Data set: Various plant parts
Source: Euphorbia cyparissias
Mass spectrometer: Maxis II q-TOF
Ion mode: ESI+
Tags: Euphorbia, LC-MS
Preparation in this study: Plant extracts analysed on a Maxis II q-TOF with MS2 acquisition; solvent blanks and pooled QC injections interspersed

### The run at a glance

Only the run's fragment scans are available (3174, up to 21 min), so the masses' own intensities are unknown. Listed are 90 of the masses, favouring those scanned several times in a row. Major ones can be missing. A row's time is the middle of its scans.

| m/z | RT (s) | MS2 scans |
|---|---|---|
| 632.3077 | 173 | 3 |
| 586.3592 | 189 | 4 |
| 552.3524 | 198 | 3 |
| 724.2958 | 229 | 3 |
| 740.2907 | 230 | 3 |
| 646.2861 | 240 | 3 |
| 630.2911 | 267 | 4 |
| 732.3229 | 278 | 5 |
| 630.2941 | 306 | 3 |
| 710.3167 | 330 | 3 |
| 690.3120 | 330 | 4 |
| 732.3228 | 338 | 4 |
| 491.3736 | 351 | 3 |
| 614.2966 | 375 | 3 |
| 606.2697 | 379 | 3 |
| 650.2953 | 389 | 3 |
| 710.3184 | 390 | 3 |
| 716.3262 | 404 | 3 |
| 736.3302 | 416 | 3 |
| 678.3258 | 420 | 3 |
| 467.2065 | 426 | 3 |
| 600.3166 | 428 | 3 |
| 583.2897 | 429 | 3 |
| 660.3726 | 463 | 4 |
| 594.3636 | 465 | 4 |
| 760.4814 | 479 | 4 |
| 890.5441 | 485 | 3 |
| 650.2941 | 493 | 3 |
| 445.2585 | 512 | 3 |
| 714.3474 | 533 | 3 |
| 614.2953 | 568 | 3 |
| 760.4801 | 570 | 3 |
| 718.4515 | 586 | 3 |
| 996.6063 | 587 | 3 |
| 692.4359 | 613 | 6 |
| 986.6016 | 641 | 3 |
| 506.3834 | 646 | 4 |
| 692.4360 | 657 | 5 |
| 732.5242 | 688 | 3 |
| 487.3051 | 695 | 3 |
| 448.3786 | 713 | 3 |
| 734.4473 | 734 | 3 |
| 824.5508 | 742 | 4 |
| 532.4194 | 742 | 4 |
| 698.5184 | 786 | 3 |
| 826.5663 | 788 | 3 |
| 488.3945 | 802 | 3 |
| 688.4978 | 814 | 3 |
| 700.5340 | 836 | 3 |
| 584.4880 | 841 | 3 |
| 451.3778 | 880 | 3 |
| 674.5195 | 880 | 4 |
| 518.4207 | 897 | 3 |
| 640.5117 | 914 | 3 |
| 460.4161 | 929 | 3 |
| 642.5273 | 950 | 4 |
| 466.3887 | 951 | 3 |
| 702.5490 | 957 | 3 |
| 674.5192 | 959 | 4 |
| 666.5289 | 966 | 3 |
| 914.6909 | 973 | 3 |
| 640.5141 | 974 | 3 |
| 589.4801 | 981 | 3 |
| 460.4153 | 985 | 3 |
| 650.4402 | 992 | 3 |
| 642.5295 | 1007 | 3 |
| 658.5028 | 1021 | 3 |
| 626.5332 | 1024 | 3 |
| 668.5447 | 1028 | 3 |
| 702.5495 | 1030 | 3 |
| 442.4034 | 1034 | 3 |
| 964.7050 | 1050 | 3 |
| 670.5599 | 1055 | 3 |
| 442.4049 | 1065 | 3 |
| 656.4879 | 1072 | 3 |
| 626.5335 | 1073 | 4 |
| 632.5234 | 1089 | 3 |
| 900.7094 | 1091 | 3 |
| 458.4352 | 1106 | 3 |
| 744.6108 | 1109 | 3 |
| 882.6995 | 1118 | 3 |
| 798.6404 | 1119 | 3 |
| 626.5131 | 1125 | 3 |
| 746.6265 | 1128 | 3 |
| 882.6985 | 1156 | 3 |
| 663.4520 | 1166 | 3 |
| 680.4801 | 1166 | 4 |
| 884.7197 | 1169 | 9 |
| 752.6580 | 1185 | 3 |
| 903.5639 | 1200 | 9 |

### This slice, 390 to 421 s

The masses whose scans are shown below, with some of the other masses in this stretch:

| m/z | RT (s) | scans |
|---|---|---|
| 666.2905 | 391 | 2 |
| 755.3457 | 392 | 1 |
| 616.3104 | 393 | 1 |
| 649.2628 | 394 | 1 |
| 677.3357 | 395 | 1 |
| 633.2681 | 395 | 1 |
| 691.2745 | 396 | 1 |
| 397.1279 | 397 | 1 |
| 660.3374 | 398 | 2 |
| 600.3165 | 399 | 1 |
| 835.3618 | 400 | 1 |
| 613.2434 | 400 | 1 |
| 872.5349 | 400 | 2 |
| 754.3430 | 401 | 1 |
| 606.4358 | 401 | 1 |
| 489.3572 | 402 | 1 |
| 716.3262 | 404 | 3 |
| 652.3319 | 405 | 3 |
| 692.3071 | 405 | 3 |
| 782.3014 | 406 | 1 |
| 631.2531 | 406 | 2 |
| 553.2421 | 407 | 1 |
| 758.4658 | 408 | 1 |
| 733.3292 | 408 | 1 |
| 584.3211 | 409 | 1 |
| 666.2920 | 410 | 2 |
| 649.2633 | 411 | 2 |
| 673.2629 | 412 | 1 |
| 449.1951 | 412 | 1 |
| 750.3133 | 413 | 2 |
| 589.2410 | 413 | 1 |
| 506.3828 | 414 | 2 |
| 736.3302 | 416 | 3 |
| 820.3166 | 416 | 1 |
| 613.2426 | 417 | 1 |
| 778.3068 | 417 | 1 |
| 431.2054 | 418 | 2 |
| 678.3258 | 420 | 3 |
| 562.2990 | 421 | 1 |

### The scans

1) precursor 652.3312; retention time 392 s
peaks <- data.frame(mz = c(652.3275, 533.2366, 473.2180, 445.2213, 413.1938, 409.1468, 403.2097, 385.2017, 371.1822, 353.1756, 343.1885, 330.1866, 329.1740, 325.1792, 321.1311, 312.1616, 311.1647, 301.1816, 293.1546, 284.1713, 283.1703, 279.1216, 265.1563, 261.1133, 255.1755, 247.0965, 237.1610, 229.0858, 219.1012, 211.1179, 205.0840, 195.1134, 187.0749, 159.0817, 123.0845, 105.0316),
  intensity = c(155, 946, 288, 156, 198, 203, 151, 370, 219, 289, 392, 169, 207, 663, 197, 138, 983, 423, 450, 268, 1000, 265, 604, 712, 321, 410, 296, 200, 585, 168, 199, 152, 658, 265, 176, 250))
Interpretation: The ion is C33H50NO12+. Likely class: Prenol lipids.
Annotated peaks:
  m/z 105.0316 C7H5O+
  m/z 159.0817 C11H11O+
  m/z 187.0749 C12H11O2+
  m/z 205.0840 C12H13O3+
  m/z 211.1179 C8H19O6+
  m/z 219.1012 C13H15O3+
  m/z 229.0858 C14H13O3+
  m/z 237.1610 C18H21+
  m/z 247.0965 C14H15O4+
  m/z 255.1755 C18H23O+
  m/z 261.1133 C15H17O4+
  m/z 265.1563 C19H21O+
  m/z 279.1216 C15H19O5+
  m/z 283.1703 C19H23O2+
  m/z 293.1546 C20H21O2+
  m/z 311.1647 C20H23O3+
  m/z 321.1311 C17H21O6+
  m/z 325.1792 C21H25O3+
  m/z 329.1740 C20H25O4+
  m/z 343.1885 C21H27O4+
  m/z 353.1756 C22H25O4+
  m/z 371.1822 C22H27O5+
  m/z 403.2097 C23H31O6+
  m/z 409.1468 C20H25O9+
  m/z 413.1938 C24H29O6+
  m/z 445.2213 C25H33O7+
  m/z 473.2180 C26H33O8+ (loss of C7H17NO4)
  m/z 533.2366 C28H37O10+ (loss of C5H13NO2)
  m/z 652.3275 C33H50NO12+ (precursor)

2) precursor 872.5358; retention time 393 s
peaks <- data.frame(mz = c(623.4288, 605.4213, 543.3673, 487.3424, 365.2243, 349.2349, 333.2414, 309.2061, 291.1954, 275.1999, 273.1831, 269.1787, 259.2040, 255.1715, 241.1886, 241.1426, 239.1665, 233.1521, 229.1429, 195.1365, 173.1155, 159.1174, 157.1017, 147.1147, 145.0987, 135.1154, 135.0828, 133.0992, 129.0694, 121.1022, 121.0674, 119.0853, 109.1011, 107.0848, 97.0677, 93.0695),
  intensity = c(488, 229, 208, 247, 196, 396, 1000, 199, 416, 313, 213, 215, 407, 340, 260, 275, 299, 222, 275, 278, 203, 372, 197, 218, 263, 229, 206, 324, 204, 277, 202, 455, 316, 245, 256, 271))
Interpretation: Unassigned.

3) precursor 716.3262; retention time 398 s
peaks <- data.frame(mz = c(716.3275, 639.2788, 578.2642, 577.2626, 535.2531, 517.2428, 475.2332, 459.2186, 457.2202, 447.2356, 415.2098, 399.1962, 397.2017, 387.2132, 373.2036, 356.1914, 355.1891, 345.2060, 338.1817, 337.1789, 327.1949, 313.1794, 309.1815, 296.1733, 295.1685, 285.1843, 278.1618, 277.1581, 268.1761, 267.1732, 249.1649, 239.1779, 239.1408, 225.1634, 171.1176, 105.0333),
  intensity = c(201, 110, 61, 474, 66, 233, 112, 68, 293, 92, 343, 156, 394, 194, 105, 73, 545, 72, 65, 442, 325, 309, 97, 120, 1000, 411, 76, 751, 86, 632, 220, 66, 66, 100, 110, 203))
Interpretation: Likely formula C37H46O13 ([M+NH4]+, ion C37H50NO13+).
Annotated peaks:
  m/z 105.0333 C7H5O+
  m/z 171.1176 C13H15+
  m/z 225.1634 C17H21+
  m/z 239.1408 C17H19O+
  m/z 239.1779 C18H23+
  m/z 249.1649 C19H21+
  m/z 267.1732 C19H23O+
  m/z 277.1581 C20H21O+
  m/z 285.1843 C19H25O2+
  m/z 295.1685 C20H23O2+
  m/z 309.1815 C21H25O2+
  m/z 313.1794 C20H25O3+
  m/z 327.1949 C21H27O3+
  m/z 337.1789 C22H25O3+
  m/z 345.2060 C21H29O4+
  m/z 355.1891 C22H27O4+
  m/z 415.2098 C24H31O6+
  m/z 447.2356 C25H35O7+
  m/z 457.2202 C26H33O7+
  m/z 517.2428 C28H37O9+ (loss of C9H13NO4)
  m/z 577.2626 C30H41O11+ (loss of C7H9NO2)
  m/z 639.2788 C35H43O11+ (loss of C2H7NO2)
  m/z 716.3275 C37H50NO13+ (precursor)

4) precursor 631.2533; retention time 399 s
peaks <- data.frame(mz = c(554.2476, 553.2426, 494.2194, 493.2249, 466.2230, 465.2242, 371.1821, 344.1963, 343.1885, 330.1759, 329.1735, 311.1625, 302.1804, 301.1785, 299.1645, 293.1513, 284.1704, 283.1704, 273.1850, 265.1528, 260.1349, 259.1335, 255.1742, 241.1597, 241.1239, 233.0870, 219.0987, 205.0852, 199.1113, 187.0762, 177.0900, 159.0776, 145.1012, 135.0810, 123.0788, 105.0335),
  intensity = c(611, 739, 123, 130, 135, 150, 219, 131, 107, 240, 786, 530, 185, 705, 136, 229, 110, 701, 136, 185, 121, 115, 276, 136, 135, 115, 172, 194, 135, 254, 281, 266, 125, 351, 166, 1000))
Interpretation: Tentative composition C34H40NaO10+. This ion alone may not settle the call.
Annotated peaks:
  m/z 105.0335 C7H5O+
  m/z 135.0810 C9H11O+
  m/z 145.1012 C11H13+
  m/z 159.0776 C9H12NaO+
  m/z 187.0762 C12H11O2+
  m/z 241.1239 C16H17O2+
  m/z 241.1597 C17H21O+
  m/z 259.1335 C16H19O3+
  m/z 265.1528 C17H22NaO+
  m/z 283.1704 C19H23O2+
  m/z 493.2249 C29H33O7+ (loss of C5H7NaO3)

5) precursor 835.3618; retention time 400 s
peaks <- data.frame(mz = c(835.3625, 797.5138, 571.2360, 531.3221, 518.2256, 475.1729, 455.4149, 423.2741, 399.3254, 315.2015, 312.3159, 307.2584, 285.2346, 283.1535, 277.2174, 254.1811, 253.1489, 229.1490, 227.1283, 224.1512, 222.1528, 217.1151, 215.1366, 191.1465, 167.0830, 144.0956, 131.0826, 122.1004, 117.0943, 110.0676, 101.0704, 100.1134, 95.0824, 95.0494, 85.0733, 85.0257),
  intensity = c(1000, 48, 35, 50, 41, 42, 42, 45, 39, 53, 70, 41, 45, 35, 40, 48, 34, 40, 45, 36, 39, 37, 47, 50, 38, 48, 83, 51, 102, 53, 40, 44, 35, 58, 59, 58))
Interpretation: The ion is C44H55N2O14+. This ion alone may not settle the call.
Annotated peaks:
  m/z 95.0494 C6H7O+
  m/z 100.1134 C6H14N+
  m/z 101.0704 C4H9N2O+
  m/z 131.0826 C5H11N2O2+
  m/z 167.0830 C8H11N2O2+
  m/z 215.1366 C10H19N2O3+
  m/z 227.1283 C12H19O4+
  m/z 277.2174 C18H29O2+
  m/z 283.1535 C15H23O5+
  m/z 285.2346 C19H29N2+
  m/z 307.2584 C15H35N2O4+
  m/z 835.3625 C44H55N2O14+ (precursor)

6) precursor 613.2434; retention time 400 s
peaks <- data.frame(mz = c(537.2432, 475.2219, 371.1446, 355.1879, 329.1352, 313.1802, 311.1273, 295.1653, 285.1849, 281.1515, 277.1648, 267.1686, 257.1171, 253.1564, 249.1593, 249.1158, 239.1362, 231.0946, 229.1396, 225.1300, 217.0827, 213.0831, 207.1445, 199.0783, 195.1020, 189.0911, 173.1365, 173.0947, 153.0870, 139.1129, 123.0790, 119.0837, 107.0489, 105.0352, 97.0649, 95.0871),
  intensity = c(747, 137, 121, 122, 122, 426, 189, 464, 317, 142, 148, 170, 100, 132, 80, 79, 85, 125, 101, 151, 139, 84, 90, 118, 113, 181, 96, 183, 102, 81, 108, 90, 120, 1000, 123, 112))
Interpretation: Fragments with one fitting formula: 95.0871 C7H11+. Candidate ion formulas, none certain: C24H41N2O16+, score 0.14.

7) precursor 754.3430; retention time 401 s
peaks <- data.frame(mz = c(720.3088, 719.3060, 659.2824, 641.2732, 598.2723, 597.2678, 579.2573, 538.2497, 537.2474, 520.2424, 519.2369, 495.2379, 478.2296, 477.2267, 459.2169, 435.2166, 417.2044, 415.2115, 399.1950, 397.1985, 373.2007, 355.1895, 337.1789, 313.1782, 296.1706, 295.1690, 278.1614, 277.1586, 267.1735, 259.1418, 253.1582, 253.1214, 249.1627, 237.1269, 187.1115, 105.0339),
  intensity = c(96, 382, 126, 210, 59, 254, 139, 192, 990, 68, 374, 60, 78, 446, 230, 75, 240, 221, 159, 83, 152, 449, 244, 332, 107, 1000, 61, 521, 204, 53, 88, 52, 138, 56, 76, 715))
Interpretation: Likely formula C40H48O13 ([M+NH4]+, ion C40H52NO13+).
Annotated peaks:
  m/z 105.0339 C7H5O+
  m/z 187.1115 C13H15O+
  m/z 237.1269 C17H17O+
  m/z 249.1627 C19H21+
  m/z 253.1214 C17H17O2+
  m/z 253.1582 C18H21O+
  m/z 267.1735 C19H23O+
  m/z 277.1586 C20H21O+
  m/z 295.1690 C20H23O2+
  m/z 313.1782 C20H25O3+
  m/z 337.1789 C22H25O3+
  m/z 355.1895 C22H27O4+
  m/z 373.2007 C22H29O5+
  m/z 399.1950 C27H27O3+
  m/z 415.2115 C24H31O6+
  m/z 417.2044 C27H29O4+
  m/z 579.2573 C33H39O9+ (loss of C7H13NO4)
  m/z 597.2678 C33H41O10+ (loss of C7H11NO3)
  m/z 641.2732 C38H41O9+
  m/z 659.2824 C38H43O10+
  m/z 719.3060 C40H47O12+ (loss of H2O + NH3)

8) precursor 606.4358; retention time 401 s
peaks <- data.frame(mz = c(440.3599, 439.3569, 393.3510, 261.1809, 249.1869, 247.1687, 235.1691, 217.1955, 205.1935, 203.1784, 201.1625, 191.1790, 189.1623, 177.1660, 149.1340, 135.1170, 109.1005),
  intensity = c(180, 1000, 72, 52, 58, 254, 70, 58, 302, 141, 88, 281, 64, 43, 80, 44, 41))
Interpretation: Likely formula C35H56O7 ([M+NH4]+, ion C35H60NO7+).
Structure candidates for C35H56O7 [M+NH4]+, most likely first:
  CC1(C)CCC2(C(=O)O)CCC3(C)C(=CCC4C5(C)CCC(OC6OCC(O)C(O)C6O)C(C)(C)C5CCC43C)C2C1: 0.07
  CC1(C)CCC2(C(=O)O)CCC3(C)C(=CCC4C5(C)CCC(OC6OC(CO)C(O)C6O)C(C)(C)C5CCC43C)C2C1 (in silico): 0.05
  CC1(C)CCC2(C(=O)O)CCC3(C)C(C=CC4C5(C)CCC(OC6OC(CO)C(O)C6O)C(C)(C)C5CCC43C)C2C1: 0.04
  Sanguisorbin B, CC1CCC2(C(=O)O)CCC3(C)C(=CCC4C5(C)CCC(OC6OCC(O)C(O)C6O)C(C)(C)C5CCC43C)C2C1C: 0.04
  other: 0.80
Annotated peaks:
  m/z 109.1005 C8H13+
  m/z 135.1170 C10H15+
  m/z 149.1340 C11H17+
  m/z 189.1623 C14H21+
  m/z 191.1790 C14H23+
  m/z 201.1625 C15H21+
  m/z 203.1784 C15H23+
  m/z 205.1935 C15H25+
  m/z 217.1955 C16H25+
  m/z 235.1691 C15H23O2+
  m/z 247.1687 C16H23O2+
  m/z 249.1869 C16H25O2+
  m/z 393.3510 C29H45+
  m/z 439.3569 C30H47O2+ (loss of C5H13NO5)

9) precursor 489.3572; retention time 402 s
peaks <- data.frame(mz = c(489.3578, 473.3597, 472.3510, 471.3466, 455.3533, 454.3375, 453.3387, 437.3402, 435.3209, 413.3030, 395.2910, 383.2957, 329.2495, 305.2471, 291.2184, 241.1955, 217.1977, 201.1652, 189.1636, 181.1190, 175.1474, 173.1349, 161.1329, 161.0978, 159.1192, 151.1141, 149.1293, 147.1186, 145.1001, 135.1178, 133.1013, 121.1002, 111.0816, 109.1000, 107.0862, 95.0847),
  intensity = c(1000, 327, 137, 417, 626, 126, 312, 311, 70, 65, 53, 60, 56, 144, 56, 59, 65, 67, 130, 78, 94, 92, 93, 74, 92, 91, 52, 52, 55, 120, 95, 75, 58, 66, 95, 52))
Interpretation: The ion is C30H49O5+.

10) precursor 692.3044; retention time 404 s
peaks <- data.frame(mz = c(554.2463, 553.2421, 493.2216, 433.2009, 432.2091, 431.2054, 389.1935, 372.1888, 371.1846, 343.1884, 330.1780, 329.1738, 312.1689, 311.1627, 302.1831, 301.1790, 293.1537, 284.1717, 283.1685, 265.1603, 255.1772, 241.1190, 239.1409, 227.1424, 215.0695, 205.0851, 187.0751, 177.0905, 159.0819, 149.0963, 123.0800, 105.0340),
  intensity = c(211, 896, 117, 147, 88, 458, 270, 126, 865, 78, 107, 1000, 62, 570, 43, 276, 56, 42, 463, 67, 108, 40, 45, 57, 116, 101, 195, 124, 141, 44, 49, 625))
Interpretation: Likely formula C38H42O11 ([M+NH4]+, ion C38H46NO11+). Likely class: Prenol lipids.
Annotated peaks:
  m/z 105.0340 C7H5O+
  m/z 123.0800 C8H11O+
  m/z 149.0963 C10H13O+
  m/z 159.0819 C11H11O+
  m/z 177.0905 C11H13O2+
  m/z 187.0751 C12H11O2+
  m/z 205.0851 C12H13O3+
  m/z 215.0695 C13H11O3+
  m/z 227.1424 C16H19O+
  m/z 239.1409 C17H19O+
  m/z 241.1190 C16H17O2+
  m/z 265.1603 C19H21O+
  m/z 283.1685 C19H23O2+
  m/z 293.1537 C20H21O2+
  m/z 301.1790 C19H25O3+
  m/z 311.1627 C20H23O3+
  m/z 329.1738 C20H25O4+
  m/z 343.1884 C21H27O4+
  m/z 371.1846 C22H27O5+
  m/z 431.2054 C24H31O7+
  m/z 493.2216 C29H33O7+ (loss of C9H13NO4)
  m/z 553.2421 C31H37O9+ (loss of C7H9NO2)

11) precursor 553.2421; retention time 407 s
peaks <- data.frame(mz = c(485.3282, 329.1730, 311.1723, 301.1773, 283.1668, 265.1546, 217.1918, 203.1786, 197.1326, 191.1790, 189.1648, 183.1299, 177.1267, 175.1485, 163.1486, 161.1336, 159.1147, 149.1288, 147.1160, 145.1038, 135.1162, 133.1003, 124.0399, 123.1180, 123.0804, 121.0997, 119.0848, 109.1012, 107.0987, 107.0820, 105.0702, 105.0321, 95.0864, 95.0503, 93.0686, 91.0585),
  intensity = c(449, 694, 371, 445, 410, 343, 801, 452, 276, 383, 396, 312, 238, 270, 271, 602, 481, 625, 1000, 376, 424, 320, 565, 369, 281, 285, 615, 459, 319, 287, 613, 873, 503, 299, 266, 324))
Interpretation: Fragments with one fitting formula: 163.1486 C12H19+, 123.1180 C9H15+, 95.0864 C7H11+.

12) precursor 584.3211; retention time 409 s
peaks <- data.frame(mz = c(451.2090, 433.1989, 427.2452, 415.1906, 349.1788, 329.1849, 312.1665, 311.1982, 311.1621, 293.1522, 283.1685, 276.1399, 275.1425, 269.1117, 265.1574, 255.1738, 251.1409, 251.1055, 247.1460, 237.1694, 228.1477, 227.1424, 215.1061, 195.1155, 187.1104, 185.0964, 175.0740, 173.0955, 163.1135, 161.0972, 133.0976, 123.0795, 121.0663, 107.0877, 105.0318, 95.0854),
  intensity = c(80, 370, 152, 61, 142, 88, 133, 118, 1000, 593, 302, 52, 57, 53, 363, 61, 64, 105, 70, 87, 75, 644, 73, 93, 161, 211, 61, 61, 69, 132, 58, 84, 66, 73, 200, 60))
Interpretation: Likely formula C33H42O8 ([M+NH4]+, ion C33H46NO8+). A better scan would help confirm this.
Annotated peaks:
  m/z 95.0854 C7H11+
  m/z 105.0318 C7H5O+
  m/z 121.0663 C8H9O+
  m/z 123.0795 C8H11O+
  m/z 161.0972 C11H13O+
  m/z 173.0955 C12H13O+
  m/z 175.0740 C11H11O2+
  m/z 185.0964 C13H13O+
  m/z 187.1104 C13H15O+
  m/z 195.1155 C15H15+
  m/z 215.1061 C14H15O2+
  m/z 227.1424 C16H19O+
  m/z 237.1694 C11H25O5+
  m/z 247.1460 C19H19+
  m/z 251.1055 C17H15O2+
  m/z 251.1409 C18H19O+
  m/z 255.1738 C18H23O+
  m/z 265.1574 C19H21O+
  m/z 275.1425 C20H19O+
  m/z 276.1399 C19H18NO+
  m/z 283.1685 C19H23O2+
  m/z 293.1522 C20H21O2+
  m/z 311.1621 C20H23O3+
  m/z 311.1982 C21H27O2+
  m/z 349.1788 C23H25O3+
  m/z 427.2452 C26H35O5+ (loss of C7H11NO3)
  m/z 451.2090 C27H31O6+ (loss of C6H15NO2)

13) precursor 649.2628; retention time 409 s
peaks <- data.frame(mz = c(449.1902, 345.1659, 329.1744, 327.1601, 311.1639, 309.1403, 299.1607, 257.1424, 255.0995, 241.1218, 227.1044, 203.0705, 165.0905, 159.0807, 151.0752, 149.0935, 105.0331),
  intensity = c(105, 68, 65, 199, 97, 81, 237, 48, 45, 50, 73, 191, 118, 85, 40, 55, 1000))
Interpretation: Tentative composition C36H41O11+. A better scan would help confirm this.
Annotated peaks:
  m/z 105.0331 C7H5O+
  m/z 151.0752 C9H11O2+
  m/z 159.0807 C11H11O+
  m/z 165.0905 C10H13O2+
  m/z 203.0705 C12H11O3+
  m/z 227.1044 C15H15O2+
  m/z 241.1218 C16H17O2+
  m/z 255.0995 C16H15O3+
  m/z 299.1607 C19H23O3+
  m/z 311.1639 C20H23O3+
  m/z 327.1601 C20H23O4+
  m/z 329.1744 C20H25O4+
  m/z 449.1902 C27H29O6+

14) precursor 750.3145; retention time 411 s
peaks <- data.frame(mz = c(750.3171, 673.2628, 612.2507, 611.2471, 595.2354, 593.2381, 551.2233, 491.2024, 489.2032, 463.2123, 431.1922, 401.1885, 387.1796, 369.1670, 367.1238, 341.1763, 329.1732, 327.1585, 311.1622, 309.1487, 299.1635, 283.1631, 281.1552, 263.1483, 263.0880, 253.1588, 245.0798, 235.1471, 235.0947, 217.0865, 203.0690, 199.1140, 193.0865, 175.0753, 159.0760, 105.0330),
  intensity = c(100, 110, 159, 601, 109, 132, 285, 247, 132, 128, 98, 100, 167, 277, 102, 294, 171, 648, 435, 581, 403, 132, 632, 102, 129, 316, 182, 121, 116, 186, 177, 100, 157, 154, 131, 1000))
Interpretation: Tentative composition C40H48NO13+.
Structure candidates for C40H44O13 [M+NH4]+, most likely first:
  C=C1C(OC(=O)c2ccccc2)C(OC(C)=O)C(=O)C(C)(C)C=CC(C)C(=O)C2(OC(C)=O)CC(C)(O)C(OC(C)=O)C2C1OC(=O)c1ccccc1: 0.10
  other: 0.90
Annotated peaks:
  m/z 105.0330 C7H5O+
  m/z 175.0753 C11H11O2+
  m/z 193.0865 C11H13O3+
  m/z 203.0690 C12H11O3+
  m/z 217.0865 C13H13O3+
  m/z 235.0947 C13H15O4+
  m/z 235.1471 C18H19+
  m/z 245.0798 C14H13O4+
  m/z 253.1588 C18H21O+
  m/z 263.1483 C12H23O6+
  m/z 281.1552 C19H21O2+
  m/z 299.1635 C19H23O3+
  m/z 309.1487 C20H21O3+
  m/z 311.1622 C20H23O3+
  m/z 327.1585 C20H23O4+
  m/z 329.1732 C20H25O4+
  m/z 367.1238 C14H23O11+
  m/z 387.1796 C22H27O6+
  m/z 401.1885 C30H25O+
  m/z 431.1922 C20H31O10+
  m/z 491.2024 C29H31O7+
  m/z 551.2233 C31H35O9+ (loss of C9H13NO4)
  m/z 593.2381 C33H37O10+ (loss of C7H11NO3)
  m/z 595.2354 C29H39O13+ (loss of C11H9N)
  m/z 611.2471 C33H39O11+ (loss of C7H9NO2)
  m/z 673.2628 C38H41O11+ (loss of C2H7NO2)
  m/z 750.3171 C40H48NO13+ (precursor)

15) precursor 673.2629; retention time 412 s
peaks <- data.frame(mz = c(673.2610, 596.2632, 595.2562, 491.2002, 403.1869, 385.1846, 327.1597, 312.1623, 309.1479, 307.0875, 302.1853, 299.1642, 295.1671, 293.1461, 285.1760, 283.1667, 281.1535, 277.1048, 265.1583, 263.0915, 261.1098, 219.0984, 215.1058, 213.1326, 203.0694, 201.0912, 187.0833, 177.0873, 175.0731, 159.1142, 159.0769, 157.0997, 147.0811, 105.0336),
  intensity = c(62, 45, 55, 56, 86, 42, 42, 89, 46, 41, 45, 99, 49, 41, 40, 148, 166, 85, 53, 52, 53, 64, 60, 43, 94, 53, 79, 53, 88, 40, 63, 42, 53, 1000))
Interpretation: Likely formula C33H46O12 ([M+K]+, ion C33H46KO12+). This ion alone may not settle the call.
Annotated peaks:
  m/z 105.0336 C7H5O+
  m/z 147.0811 C10H11O+
  m/z 157.0997 C12H13+
  m/z 175.0731 C11H11O2+
  m/z 201.0912 C13H13O2+
  m/z 385.1846 C19H29O8+
  m/z 403.1869 C21H32KO5+
  m/z 673.2610 C33H46KO12+ (precursor)

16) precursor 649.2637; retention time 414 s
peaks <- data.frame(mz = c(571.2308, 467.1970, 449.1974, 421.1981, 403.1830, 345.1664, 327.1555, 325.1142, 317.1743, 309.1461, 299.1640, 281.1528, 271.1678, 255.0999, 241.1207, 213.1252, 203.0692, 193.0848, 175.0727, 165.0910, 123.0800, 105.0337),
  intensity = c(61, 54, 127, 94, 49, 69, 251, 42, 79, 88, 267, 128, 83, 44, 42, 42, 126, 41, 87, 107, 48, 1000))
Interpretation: Tentative composition C36H41O11+.
Annotated peaks:
  m/z 105.0337 C7H5O+
  m/z 123.0800 C8H11O+
  m/z 165.0910 C10H13O2+
  m/z 193.0848 C11H13O3+
  m/z 203.0692 C12H11O3+
  m/z 213.1252 C15H17O+
  m/z 241.1207 C16H17O2+
  m/z 255.0999 C16H15O3+
  m/z 271.1678 C18H23O2+
  m/z 281.1528 C19H21O2+
  m/z 299.1640 C19H23O3+
  m/z 309.1461 C20H21O3+
  m/z 317.1743 C19H25O4+
  m/z 325.1142 C12H21O10+
  m/z 327.1555 C20H23O4+
  m/z 467.1970 C34H27O2+
  m/z 571.2308 C34H35O8+ (loss of C2H6O3)

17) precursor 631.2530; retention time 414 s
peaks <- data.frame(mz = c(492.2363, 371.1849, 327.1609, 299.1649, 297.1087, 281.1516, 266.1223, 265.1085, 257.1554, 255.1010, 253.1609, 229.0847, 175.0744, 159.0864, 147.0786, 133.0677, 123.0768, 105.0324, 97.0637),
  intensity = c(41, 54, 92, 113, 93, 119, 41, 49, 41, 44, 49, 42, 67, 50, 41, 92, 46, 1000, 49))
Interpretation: Tentative composition C36H39O10+. This ion alone may not settle the call.
Annotated peaks:
  m/z 97.0637 C6H9O+
  m/z 105.0324 C7H5O+
  m/z 147.0786 C10H11O+
  m/z 175.0744 C11H11O2+
  m/z 229.0847 C14H13O3+
  m/z 253.1609 C18H21O+
  m/z 255.1010 C16H15O3+
  m/z 257.1554 C17H21O2+
  m/z 265.1085 C14H17O5+
  m/z 281.1516 C19H21O2+
  m/z 297.1087 C18H17O4+
  m/z 299.1649 C19H23O3+
  m/z 371.1849 C22H27O5+

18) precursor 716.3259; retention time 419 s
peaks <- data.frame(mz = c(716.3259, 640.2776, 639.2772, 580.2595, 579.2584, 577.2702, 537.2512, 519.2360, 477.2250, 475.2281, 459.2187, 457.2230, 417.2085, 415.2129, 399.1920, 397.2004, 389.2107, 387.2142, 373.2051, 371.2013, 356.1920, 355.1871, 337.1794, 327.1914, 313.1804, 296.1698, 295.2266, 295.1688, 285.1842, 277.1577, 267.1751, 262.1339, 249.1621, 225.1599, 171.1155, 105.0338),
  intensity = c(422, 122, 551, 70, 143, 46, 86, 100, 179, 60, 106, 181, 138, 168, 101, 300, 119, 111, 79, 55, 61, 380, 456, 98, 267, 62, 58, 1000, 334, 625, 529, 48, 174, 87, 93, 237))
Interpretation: Likely formula C37H46O13 ([M+NH4]+, ion C37H50NO13+).
Annotated peaks:
  m/z 105.0338 C7H5O+
  m/z 171.1155 C13H15+
  m/z 249.1621 C19H21+
  m/z 267.1751 C19H23O+
  m/z 277.1577 C20H21O+
  m/z 285.1842 C19H25O2+
  m/z 295.1688 C20H23O2+
  m/z 295.2266 C18H31O3+
  m/z 313.1804 C20H25O3+
  m/z 327.1914 C21H27O3+
  m/z 337.1794 C22H25O3+
  m/z 355.1871 C22H27O4+
  m/z 373.2051 C15H33O10+
  m/z 389.2107 C26H29O3+
  m/z 397.2004 C24H29O5+
  m/z 399.1920 C27H27O3+
  m/z 475.2281 C26H35O8+
  m/z 477.2250 C29H33O6+
  m/z 519.2360 C31H35O7+ (loss of C6H15NO6)
  m/z 579.2584 C33H39O9+ (loss of C4H11NO4)
  m/z 639.2772 C35H43O11+ (loss of C2H7NO2)
  m/z 716.3259 C37H50NO13+ (precursor)

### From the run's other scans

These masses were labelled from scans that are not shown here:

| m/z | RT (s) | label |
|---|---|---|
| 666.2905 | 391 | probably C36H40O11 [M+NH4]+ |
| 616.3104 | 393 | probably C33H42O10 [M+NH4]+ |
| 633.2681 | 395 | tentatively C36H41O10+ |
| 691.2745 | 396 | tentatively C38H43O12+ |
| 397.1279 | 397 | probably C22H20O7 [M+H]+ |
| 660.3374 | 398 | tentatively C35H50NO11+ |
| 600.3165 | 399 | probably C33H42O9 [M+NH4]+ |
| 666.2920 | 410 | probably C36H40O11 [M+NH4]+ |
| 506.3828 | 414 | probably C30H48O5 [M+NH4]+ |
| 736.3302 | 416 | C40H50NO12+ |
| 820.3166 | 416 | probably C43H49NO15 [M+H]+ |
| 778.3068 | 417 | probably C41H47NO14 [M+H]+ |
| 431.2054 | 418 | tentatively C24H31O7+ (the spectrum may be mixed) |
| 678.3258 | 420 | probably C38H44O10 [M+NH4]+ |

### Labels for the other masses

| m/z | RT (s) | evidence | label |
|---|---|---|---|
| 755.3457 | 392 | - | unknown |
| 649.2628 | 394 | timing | probably [M+H]+ of the molecule that gives 666.2905 (C36H40O11) |
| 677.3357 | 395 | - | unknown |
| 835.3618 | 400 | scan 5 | probably C44H55N2O14+ |
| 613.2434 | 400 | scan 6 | unknown |
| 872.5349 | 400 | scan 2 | unknown |
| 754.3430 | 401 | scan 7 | probably C40H48O13 [M+NH4]+ |
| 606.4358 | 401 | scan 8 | probably C35H56O7 [M+NH4]+ |
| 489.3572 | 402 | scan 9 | probably C30H49O5+ |
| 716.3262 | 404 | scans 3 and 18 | probably C37H46O13 [M+NH4]+ |
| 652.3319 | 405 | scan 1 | C33H50NO12+ |
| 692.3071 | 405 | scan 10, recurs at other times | probably C38H42O11 [M+NH4]+ (perhaps background, or a peak's tail) |
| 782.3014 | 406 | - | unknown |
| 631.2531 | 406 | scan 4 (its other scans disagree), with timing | tentatively C34H40NaO10+, though it may just be [M+H-H2O]+ of the molecule that gives 666.2920 (C36H40O11) |
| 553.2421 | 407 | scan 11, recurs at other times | unknown (perhaps background, or a peak's tail) |
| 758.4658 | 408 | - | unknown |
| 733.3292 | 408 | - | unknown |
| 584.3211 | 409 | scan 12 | probably C33H42O8 [M+NH4]+ |
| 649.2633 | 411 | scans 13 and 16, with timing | probably [M+H]+ of the molecule that gives 666.2920 (C36H40O11) |
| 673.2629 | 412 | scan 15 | probably C33H46O12 [M+K]+ |
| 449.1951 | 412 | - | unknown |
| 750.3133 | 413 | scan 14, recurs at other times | tentatively C40H48NO13+ (perhaps background, or a peak's tail) |
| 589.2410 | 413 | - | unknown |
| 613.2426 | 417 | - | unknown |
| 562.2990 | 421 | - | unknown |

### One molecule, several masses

- At 391 s, 2 masses probably come from one molecule, C36H40O11: 666.2905 [M+NH4]+ and 649.2628 [M+H]+.
- At 410 s, 2 masses probably come from one molecule, C36H40O11: 666.2920 [M+NH4]+ and 649.2633 [M+H]+.